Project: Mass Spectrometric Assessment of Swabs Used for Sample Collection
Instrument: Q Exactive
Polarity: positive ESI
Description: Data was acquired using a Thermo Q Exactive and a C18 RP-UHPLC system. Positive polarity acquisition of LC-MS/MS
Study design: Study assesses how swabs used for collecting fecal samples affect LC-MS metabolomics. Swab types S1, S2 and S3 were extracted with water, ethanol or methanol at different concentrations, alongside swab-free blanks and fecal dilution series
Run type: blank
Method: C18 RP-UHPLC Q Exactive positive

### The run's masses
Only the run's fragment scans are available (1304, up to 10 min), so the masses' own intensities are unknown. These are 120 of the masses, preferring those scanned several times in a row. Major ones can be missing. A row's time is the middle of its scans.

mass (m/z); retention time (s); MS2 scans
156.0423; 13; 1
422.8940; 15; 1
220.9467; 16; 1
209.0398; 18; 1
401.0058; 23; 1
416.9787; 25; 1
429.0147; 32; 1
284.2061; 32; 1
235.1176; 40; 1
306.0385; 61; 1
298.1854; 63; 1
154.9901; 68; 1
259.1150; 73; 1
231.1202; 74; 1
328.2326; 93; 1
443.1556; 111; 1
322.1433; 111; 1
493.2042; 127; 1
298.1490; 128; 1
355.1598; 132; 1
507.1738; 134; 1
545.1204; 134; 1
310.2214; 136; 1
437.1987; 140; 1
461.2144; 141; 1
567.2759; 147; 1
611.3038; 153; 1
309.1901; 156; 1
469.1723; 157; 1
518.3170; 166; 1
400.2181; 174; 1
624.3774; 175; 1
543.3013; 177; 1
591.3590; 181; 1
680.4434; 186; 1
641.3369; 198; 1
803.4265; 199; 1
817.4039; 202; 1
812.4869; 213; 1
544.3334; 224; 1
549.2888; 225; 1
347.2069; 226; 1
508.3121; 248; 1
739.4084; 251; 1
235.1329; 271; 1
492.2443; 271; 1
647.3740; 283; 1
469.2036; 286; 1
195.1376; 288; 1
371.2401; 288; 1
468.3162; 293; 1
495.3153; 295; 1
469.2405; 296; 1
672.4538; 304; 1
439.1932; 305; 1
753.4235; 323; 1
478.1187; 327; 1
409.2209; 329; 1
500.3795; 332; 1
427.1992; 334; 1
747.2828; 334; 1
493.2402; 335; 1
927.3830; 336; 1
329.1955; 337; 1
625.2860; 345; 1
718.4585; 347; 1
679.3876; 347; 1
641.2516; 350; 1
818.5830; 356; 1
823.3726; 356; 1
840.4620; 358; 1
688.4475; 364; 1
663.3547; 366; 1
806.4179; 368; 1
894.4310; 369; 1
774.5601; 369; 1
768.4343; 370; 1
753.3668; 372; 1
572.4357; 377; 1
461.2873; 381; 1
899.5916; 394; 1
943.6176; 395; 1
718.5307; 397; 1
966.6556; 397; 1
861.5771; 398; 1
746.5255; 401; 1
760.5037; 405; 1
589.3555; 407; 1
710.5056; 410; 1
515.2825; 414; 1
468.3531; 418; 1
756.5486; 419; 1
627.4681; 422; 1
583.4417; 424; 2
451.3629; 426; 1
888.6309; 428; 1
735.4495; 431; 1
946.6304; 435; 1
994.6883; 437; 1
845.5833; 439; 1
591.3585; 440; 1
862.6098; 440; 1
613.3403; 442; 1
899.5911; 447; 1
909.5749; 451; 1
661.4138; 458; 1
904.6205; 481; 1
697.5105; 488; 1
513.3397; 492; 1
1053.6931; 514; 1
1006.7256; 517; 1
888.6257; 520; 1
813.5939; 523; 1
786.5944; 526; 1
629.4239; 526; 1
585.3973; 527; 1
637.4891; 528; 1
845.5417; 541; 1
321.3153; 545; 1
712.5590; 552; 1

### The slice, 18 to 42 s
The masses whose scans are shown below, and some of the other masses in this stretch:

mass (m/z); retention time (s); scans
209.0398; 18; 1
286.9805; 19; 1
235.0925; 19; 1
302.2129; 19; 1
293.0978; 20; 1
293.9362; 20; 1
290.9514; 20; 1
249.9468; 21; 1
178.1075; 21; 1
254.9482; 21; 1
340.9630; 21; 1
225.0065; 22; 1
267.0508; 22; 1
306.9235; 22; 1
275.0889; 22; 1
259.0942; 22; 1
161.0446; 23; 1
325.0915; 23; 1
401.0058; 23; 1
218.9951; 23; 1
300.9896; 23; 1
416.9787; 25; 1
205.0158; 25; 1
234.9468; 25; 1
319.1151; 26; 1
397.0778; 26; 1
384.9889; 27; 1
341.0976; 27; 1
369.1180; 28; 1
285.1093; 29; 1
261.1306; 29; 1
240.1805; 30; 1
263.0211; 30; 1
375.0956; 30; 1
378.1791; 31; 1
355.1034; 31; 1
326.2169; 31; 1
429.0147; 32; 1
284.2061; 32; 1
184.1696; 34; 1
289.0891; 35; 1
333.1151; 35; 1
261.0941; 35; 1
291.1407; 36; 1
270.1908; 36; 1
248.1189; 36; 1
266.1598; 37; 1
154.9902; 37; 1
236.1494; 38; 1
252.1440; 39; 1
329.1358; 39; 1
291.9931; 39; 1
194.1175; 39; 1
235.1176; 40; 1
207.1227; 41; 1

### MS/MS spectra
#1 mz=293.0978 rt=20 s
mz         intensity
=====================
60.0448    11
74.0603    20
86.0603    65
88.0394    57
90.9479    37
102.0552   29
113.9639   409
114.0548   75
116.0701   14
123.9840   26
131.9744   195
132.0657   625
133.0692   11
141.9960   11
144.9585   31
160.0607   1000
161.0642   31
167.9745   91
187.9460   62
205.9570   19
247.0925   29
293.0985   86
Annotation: [M+H]+ of C10H16N2O8, probably EDTA, O=C(O)CN(CCN(CC(=O)O)CC(=O)O)CC(=O)O. Likely class: Carboxylic acids and derivatives.
Fragment ions:
- m/z 293.0985 precursor
- m/z 160.0607 C6H10NO4+ (piece *CCN(CC(=O)O)CC(=O)O)
- m/z 132.0657 C5H10NO3+
- m/z 114.0548 C5H8NO2+
- m/z 88.0394 C3H6NO2+
- m/z 86.0603 C4H8NO+
Structure candidates for C10H16N2O8 [M+H]+, most likely first:
- EDTA, O=C(O)CN(CCN(CC(=O)O)CC(=O)O)CC(=O)O 0.89
- none of these 0.11

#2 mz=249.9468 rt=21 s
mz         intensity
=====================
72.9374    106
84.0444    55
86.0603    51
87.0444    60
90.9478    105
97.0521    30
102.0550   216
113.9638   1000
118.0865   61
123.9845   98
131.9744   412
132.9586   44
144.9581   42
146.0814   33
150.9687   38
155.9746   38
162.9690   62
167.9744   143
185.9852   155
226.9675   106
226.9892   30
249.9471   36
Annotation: Reads as inorganic or metal-containing ion.

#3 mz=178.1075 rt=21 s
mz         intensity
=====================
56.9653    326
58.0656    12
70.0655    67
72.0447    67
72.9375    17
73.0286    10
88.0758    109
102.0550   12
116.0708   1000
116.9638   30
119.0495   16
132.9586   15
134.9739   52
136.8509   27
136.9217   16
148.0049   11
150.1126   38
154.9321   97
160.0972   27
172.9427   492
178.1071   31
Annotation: Ion C7H16NO4+, likely [M+H]+ of C7H15NO4; structure open.
Fragment ions:
- m/z 178.1071 precursor
- m/z 116.0708 C5H10NO2+ (loss of C2H6O2)
- m/z 88.0758 C4H10NO+ (loss of C3H6O3)
- m/z 72.0447 C3H6NO+
- m/z 70.0655 C4H8N+
Structure candidates for C7H15NO4 [M+H]+, most likely first:
- O=CN(CCO)CCOCCO (in silico) 0.17
- none of these 0.83

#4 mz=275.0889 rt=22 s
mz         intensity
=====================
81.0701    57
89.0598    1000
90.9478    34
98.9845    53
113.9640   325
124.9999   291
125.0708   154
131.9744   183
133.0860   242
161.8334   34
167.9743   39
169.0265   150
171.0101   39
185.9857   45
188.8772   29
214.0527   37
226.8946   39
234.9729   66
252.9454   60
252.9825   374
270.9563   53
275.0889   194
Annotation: Ion C8H20O8P+, likely [M+H]+ of C8H19O8P; structure open. Likely class: Organic phosphoric acids and derivatives.
Fragment ions:
- m/z 275.0889 precursor
- m/z 169.0265 C4H10O5P+
- m/z 124.9999 C2H6O4P+
- m/z 98.9845 H4O4P+
- m/z 89.0598 C4H9O2+
- m/z 81.0701 C6H9+
Structure candidates for C8H19O8P [M+H]+, most likely first:
- O=P(O)(O)OCCOCCOCCOCCO (in silico) 0.17
- none of these 0.83

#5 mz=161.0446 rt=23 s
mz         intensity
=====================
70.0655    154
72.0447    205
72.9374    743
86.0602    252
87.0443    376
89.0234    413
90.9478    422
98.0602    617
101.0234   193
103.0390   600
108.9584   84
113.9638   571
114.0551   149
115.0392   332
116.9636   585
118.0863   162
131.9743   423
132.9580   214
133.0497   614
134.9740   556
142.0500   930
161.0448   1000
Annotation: Losses from the precursor: CO to 133.0497, CH2O2 to 115.0392, C2H4O2 to 101.0234, C2H2O3 to 87.0443. Low-mass fragments fit 133.0497 C5H9O4+, 115.0392 C5H7O3+, 103.0390 C4H7O3+, 101.0234 C4H5O3+, 98.0602 C5H8NO+, 89.0234 C3H5O3+, 87.0443 C4H7O2+. Formula: undetermined. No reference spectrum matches.

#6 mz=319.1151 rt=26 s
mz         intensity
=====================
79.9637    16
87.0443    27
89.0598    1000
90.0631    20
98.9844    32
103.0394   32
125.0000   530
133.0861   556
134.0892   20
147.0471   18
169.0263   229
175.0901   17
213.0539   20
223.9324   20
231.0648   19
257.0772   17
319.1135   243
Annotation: Ion C10H24O9P+, likely [M+H]+ of C10H23O9P; structure open. Likely class: Organic phosphoric acids and derivatives.
Fragment ions:
- m/z 319.1135 precursor
- m/z 169.0263 C4H10O5P+
- m/z 125.0000 C2H6O4P+
- m/z 89.0598 C4H9O2+
Structure candidates for C10H23O9P [M+H]+, most likely first:
- O=P(O)(O)OCCOCCOCCOCCOCCO (in silico) 0.22
- none of these 0.78

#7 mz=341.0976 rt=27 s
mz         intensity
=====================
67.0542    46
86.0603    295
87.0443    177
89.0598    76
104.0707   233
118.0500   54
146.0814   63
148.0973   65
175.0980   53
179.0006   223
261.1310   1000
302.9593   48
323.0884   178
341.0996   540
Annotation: Comes out with scan 6, and the two masses fit one molecule, C10H23O9P, as [M+H]+ there and [M+Na]+ here. The ion is then C10H23NaO9P+.
Fragment ions:
- m/z 341.0996 precursor
- m/z 261.1310 C10H22NaO6+ (loss of HPO3)
- m/z 89.0598 C4H9O2+
- m/z 87.0443 C4H7O2+
- m/z 67.0542 C5H7+

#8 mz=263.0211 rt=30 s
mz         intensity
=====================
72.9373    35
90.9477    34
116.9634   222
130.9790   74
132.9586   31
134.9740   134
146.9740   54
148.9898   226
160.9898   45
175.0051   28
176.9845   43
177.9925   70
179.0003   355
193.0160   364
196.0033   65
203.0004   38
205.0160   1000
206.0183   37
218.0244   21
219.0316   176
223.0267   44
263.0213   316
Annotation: Reads as iron adduct ion (FeC8H15O6+).

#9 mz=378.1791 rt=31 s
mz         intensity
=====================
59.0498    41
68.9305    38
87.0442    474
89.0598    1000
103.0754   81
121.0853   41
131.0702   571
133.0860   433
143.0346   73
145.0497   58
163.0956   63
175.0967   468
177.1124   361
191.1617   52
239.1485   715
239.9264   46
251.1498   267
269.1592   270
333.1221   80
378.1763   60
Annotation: Low-mass fragments fit 145.0497 C6H9O4+, 131.0702 C6H11O3+, 103.0754 C5H11O2+, 89.0598 C4H9O2+, 87.0442 C4H7O2+. Formula: undetermined. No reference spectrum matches.

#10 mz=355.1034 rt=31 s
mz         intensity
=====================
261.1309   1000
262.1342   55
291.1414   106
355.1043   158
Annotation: Ion C11H24NaO9S+, likely [M+Na]+ of C11H24O9S; structure open.
Fragment ions:
- m/z 355.1043 precursor
- m/z 291.1414 C11H24NaO7+ (loss of O2S)
- m/z 261.1309 C10H22NaO6+ (loss of CH2O3S)
Structure candidates for C11H24O9S [M+Na]+, most likely first:
- O=S(O)OCOCCOCCOCCOCCOCCO (in silico) 0.14
- none of these 0.86

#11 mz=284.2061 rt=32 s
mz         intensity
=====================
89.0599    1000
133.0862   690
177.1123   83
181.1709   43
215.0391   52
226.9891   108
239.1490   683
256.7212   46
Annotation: [M+NH4]+ of C12H26O6; best candidate, uncertain: 3,6,9,12,15-Pentaoxaheptadecan-1-ol, CCOCCOCCOCCOCCOCCO.
Fragment ions:
- m/z 239.1490 C10H23O6+ (loss of C2H7N)
- m/z 89.0599 C4H9O2+
Structure candidates for C12H26O6 [M+NH4]+, most likely first:
- 3,6,9,12,15-Pentaoxaheptadecan-1-ol, CCOCCOCCOCCOCCOCCO 0.54
- none of these 0.46

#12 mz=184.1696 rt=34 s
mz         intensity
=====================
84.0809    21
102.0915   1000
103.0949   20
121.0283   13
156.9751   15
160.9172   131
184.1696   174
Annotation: Ion C11H22NO+, likely [M+H]+ of C11H21NO; structure open.
Fragment ions:
- m/z 184.1696 precursor
- m/z 102.0915 C5H12NO+ (loss of C6H10)

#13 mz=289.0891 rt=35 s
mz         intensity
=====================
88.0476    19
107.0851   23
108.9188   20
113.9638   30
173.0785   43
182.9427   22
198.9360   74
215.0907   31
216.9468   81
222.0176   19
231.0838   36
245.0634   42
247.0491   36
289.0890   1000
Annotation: Ion formula probably C10H18NaO8+. This scan alone may not settle the call.

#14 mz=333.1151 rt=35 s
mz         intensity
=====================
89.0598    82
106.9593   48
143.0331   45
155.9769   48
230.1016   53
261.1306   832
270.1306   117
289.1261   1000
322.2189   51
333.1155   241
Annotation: Losses from the precursor: CO2 to 289.1261. Low-mass fragments fit 89.0598 C4H9O2+. Tentative formulas, best first: C18H21O4S+, score 0.27; C12H22NaO9+, score 0.20. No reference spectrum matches.

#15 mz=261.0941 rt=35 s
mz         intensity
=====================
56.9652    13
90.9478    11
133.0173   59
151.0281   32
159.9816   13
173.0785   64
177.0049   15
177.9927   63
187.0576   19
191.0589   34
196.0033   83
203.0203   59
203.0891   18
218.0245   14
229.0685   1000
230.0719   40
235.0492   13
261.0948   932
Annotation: Ion C9H18NaO7+, likely [M+Na]+ of C9H18O7; structure open.
Fragment ions:
- m/z 261.0948 precursor
- m/z 229.0685 C8H14NaO6+ (loss of CH4O)
- m/z 173.0785 C6H14NaO4+ (loss of C3H4O3)

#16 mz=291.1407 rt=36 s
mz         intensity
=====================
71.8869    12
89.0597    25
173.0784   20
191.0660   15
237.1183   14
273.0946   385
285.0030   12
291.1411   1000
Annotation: Ion formula probably C11H24NaO7+. Another ion of the same compound would help confirm this.

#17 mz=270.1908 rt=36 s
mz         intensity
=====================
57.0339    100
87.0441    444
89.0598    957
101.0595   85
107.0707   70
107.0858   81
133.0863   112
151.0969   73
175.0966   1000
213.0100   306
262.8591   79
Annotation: Ion formula probably C11H28NO6+.
Fragment ions:
- m/z 175.0966 C8H15O4+
- m/z 151.0969 C6H15O4+
- m/z 107.0858 C8H11+
- m/z 107.0707 C4H11O3+
- m/z 101.0595 C5H9O2+
- m/z 89.0598 C4H9O2+
- m/z 87.0441 C4H7O2+
- m/z 57.0339 C3H5O+

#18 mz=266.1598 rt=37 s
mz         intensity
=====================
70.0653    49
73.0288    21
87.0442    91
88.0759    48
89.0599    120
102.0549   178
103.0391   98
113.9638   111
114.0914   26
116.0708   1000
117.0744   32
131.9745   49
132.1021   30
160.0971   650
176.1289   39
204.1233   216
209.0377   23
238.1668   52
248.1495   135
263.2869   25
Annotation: Composition C11H24NO6+; not identified further. Likely class: Carboxylic acids and derivatives.
Fragment ions:
- m/z 248.1495 C11H22NO5+ (loss of H2O)
- m/z 204.1233 C9H18NO4+ (loss of C2H6O2)
- m/z 160.0971 C7H14NO3+
- m/z 116.0708 C5H10NO2+
- m/z 103.0391 C4H7O3+
- m/z 102.0549 C4H8NO2+
- m/z 89.0599 C4H9O2+
- m/z 88.0759 C4H10NO+
- m/z 87.0442 C4H7O2+
- m/z 70.0653 C4H8N+

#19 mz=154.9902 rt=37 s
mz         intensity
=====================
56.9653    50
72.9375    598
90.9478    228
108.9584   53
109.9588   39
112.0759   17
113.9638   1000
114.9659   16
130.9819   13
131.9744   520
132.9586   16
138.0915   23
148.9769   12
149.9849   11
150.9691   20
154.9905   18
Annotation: Reads as inorganic or metal-containing ion.

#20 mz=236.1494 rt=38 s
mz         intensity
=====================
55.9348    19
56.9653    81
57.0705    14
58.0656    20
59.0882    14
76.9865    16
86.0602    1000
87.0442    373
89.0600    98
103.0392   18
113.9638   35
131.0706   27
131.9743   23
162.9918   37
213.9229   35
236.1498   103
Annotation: Ion C10H22NO5+, likely [M+H]+ of C10H21NO5; structure open.
Fragment ions:
- m/z 236.1498 precursor
- m/z 89.0600 C4H9O2+
- m/z 87.0442 C4H7O2+
- m/z 86.0602 C4H8NO+
Structure candidates for C10H21NO5 [M+H]+, most likely first:
- 2-[2-(2-hydroxyethoxy)ethoxy]ethyl 4-aminobutanoate, NCCCC(=O)OCCOCCOCCO 0.48
- 4-[2-[2-(2-hydroxyethoxy)ethoxy]ethoxy]butanamide, NC(=O)CCCOCCOCCOCCO 0.04
- none of these 0.48

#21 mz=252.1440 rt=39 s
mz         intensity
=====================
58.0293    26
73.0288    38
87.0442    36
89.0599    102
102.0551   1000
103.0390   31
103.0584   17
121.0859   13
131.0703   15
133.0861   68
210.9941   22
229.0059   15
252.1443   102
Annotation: Composition C10H22NO6+; not identified further. Likely class: Carboxylic acids and derivatives.
Fragment ions:
- m/z 252.1443 precursor
- m/z 102.0551 C4H8NO2+
- m/z 89.0599 C4H9O2+

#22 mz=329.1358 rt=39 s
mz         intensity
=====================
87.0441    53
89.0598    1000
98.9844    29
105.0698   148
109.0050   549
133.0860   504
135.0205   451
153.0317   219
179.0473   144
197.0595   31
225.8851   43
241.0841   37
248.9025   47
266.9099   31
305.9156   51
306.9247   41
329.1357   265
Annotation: Tentative formulas, best first: C12H26O8P+, score 0.65; C17H22NaO5+, score 0.23. If right, neutral C12H25O8P, [M+H]+. If C12H26O8P+: fragments: 179.0473 C6H12O4P+, 153.0317 C4H10O4P+, 135.0205 C4H8O3P+, 109.0050 C2H6O3P+, 105.0698 C8H9+, 89.0598 C4H9O2+, 87.0441 C4H7O2+. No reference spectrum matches.

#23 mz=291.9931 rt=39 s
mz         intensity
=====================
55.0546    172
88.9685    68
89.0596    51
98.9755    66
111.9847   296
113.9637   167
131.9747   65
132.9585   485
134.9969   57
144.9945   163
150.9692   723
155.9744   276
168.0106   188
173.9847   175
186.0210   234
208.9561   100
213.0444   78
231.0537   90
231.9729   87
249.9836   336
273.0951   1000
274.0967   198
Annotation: Reads as iron adduct ion (FeC14H8N2O2+).

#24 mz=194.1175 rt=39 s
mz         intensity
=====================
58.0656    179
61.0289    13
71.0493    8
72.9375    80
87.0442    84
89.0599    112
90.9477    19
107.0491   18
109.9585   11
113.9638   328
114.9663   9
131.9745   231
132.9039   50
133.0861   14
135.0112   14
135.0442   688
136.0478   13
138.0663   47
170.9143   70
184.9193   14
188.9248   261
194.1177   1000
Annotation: Tentatively (4-carboxyphenyl)methyl-trimethylazanium, C[N+](C)(C)Cc1ccc(C(=O)O)cc1 or a related isomer (C11H16NO2, [M]+).
Fragment ions:
- m/z 194.1177 precursor
- m/z 135.0442 C8H7O2+ (loss of C3H9N)
- m/z 87.0442 C4H7O2+
- m/z 58.0656 C3H8N+
Structure candidates for C11H16NO2 [M]+, most likely first:
- (4-carboxyphenyl)methyl-trimethylazanium, C[N+](C)(C)Cc1ccc(C(=O)O)cc1 0.47
- (3-carboxyphenyl)methyl-trimethylazanium, C[N+](C)(C)Cc1cccc(C(=O)O)c1 0.03
- none of these 0.50

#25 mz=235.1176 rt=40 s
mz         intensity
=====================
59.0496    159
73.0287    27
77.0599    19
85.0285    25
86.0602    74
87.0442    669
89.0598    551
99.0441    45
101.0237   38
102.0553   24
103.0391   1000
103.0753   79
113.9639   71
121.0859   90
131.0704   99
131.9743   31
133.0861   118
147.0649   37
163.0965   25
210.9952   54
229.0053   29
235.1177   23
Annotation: Ion C10H19O6+, likely [M+H]+ of C10H18O6; structure open.
Fragment ions:
- m/z 235.1177 precursor
- m/z 131.0704 C6H11O3+
- m/z 121.0859 C5H13O3+
- m/z 103.0753 C5H11O2+
- m/z 103.0391 C4H7O3+
- m/z 99.0441 C5H7O2+
- m/z 89.0598 C4H9O2+
- m/z 87.0442 C4H7O2+
- m/z 59.0496 C3H7O+
Structure candidates, most likely first:
- O=C1COCCOCCOCCOCCO1 as [M+H]+ (in silico) 0.12
- O=C(CO)OCCOCCOCCOCCO as [M+H-H2O]+ 0.05
- none of these 0.83

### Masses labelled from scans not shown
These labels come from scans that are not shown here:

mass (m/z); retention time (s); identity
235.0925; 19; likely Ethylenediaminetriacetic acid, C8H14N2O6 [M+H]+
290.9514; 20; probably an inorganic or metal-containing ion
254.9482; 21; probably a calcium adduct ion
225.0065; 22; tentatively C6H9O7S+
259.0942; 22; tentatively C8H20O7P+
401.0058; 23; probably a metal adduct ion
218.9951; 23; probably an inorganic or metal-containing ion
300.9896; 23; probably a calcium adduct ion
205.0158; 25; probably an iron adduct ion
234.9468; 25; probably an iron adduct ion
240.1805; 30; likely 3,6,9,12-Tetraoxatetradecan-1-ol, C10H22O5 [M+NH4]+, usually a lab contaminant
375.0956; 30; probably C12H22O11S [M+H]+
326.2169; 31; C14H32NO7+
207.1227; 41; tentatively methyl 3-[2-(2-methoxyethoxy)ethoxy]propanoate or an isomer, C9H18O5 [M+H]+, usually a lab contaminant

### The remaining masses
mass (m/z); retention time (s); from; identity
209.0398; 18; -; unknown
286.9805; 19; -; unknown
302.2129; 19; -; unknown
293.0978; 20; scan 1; likely EDTA, C10H16N2O8 [M+H]+, usually a lab contaminant
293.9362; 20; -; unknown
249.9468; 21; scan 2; probably an inorganic or metal-containing ion
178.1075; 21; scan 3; probably C7H15NO4 [M+H]+
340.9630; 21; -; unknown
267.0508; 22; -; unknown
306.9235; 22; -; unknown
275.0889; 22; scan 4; probably C8H19O8P [M+H]+
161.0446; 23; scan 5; unknown
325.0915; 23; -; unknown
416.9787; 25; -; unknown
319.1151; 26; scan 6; probably C10H23O9P [M+H]+
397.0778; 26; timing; probably [M+Na]+ of the molecule that gives 375.0956 (C12H22O11S)
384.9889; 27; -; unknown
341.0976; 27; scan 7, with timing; probably [M+Na]+ of the molecule that gives 319.1151 (C10H23O9P)
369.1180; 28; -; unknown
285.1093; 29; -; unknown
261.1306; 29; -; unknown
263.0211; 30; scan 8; probably an iron adduct ion
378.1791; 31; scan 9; unknown
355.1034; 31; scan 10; probably C11H24O9S [M+Na]+
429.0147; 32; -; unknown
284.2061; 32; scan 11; tentatively 3,6,9,12,15-Pentaoxaheptadecan-1-ol, C12H26O6 [M+NH4]+, usually a lab contaminant
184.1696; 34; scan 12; probably C11H21NO [M+H]+
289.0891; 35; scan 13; tentatively C10H18NaO8+
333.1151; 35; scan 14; unknown
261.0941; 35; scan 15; probably C9H18O7 [M+Na]+
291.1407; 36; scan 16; tentatively C11H24NaO7+
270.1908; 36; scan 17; tentatively C11H28NO6+
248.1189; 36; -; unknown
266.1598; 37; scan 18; C11H24NO6+
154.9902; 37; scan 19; probably an inorganic or metal-containing ion
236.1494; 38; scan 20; probably C10H21NO5 [M+H]+
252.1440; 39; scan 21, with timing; probably [M+NH4]+ of the molecule that gives 235.1176 (C10H18O6)
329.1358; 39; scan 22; unknown
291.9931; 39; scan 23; probably an iron adduct ion
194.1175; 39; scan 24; tentatively (4-carboxyphenyl)methyl-trimethylazanium or an isomer, C11H16NO2 [M]+, usually a lab contaminant
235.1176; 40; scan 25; probably C10H18O6 [M+H]+

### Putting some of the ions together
- At 26 s, 2 masses probably come from one molecule, C10H23O9P: 319.1151 [M+H]+ and 341.0976 [M+Na]+.
- At 30 s, 2 masses probably come from one molecule, C12H22O11S: 375.0956 [M+H]+ and 397.0778 [M+Na]+.
- At 40 s, 2 masses probably come from one molecule, C10H18O6: 235.1176 [M+H]+ and 252.1440 [M+NH4]+.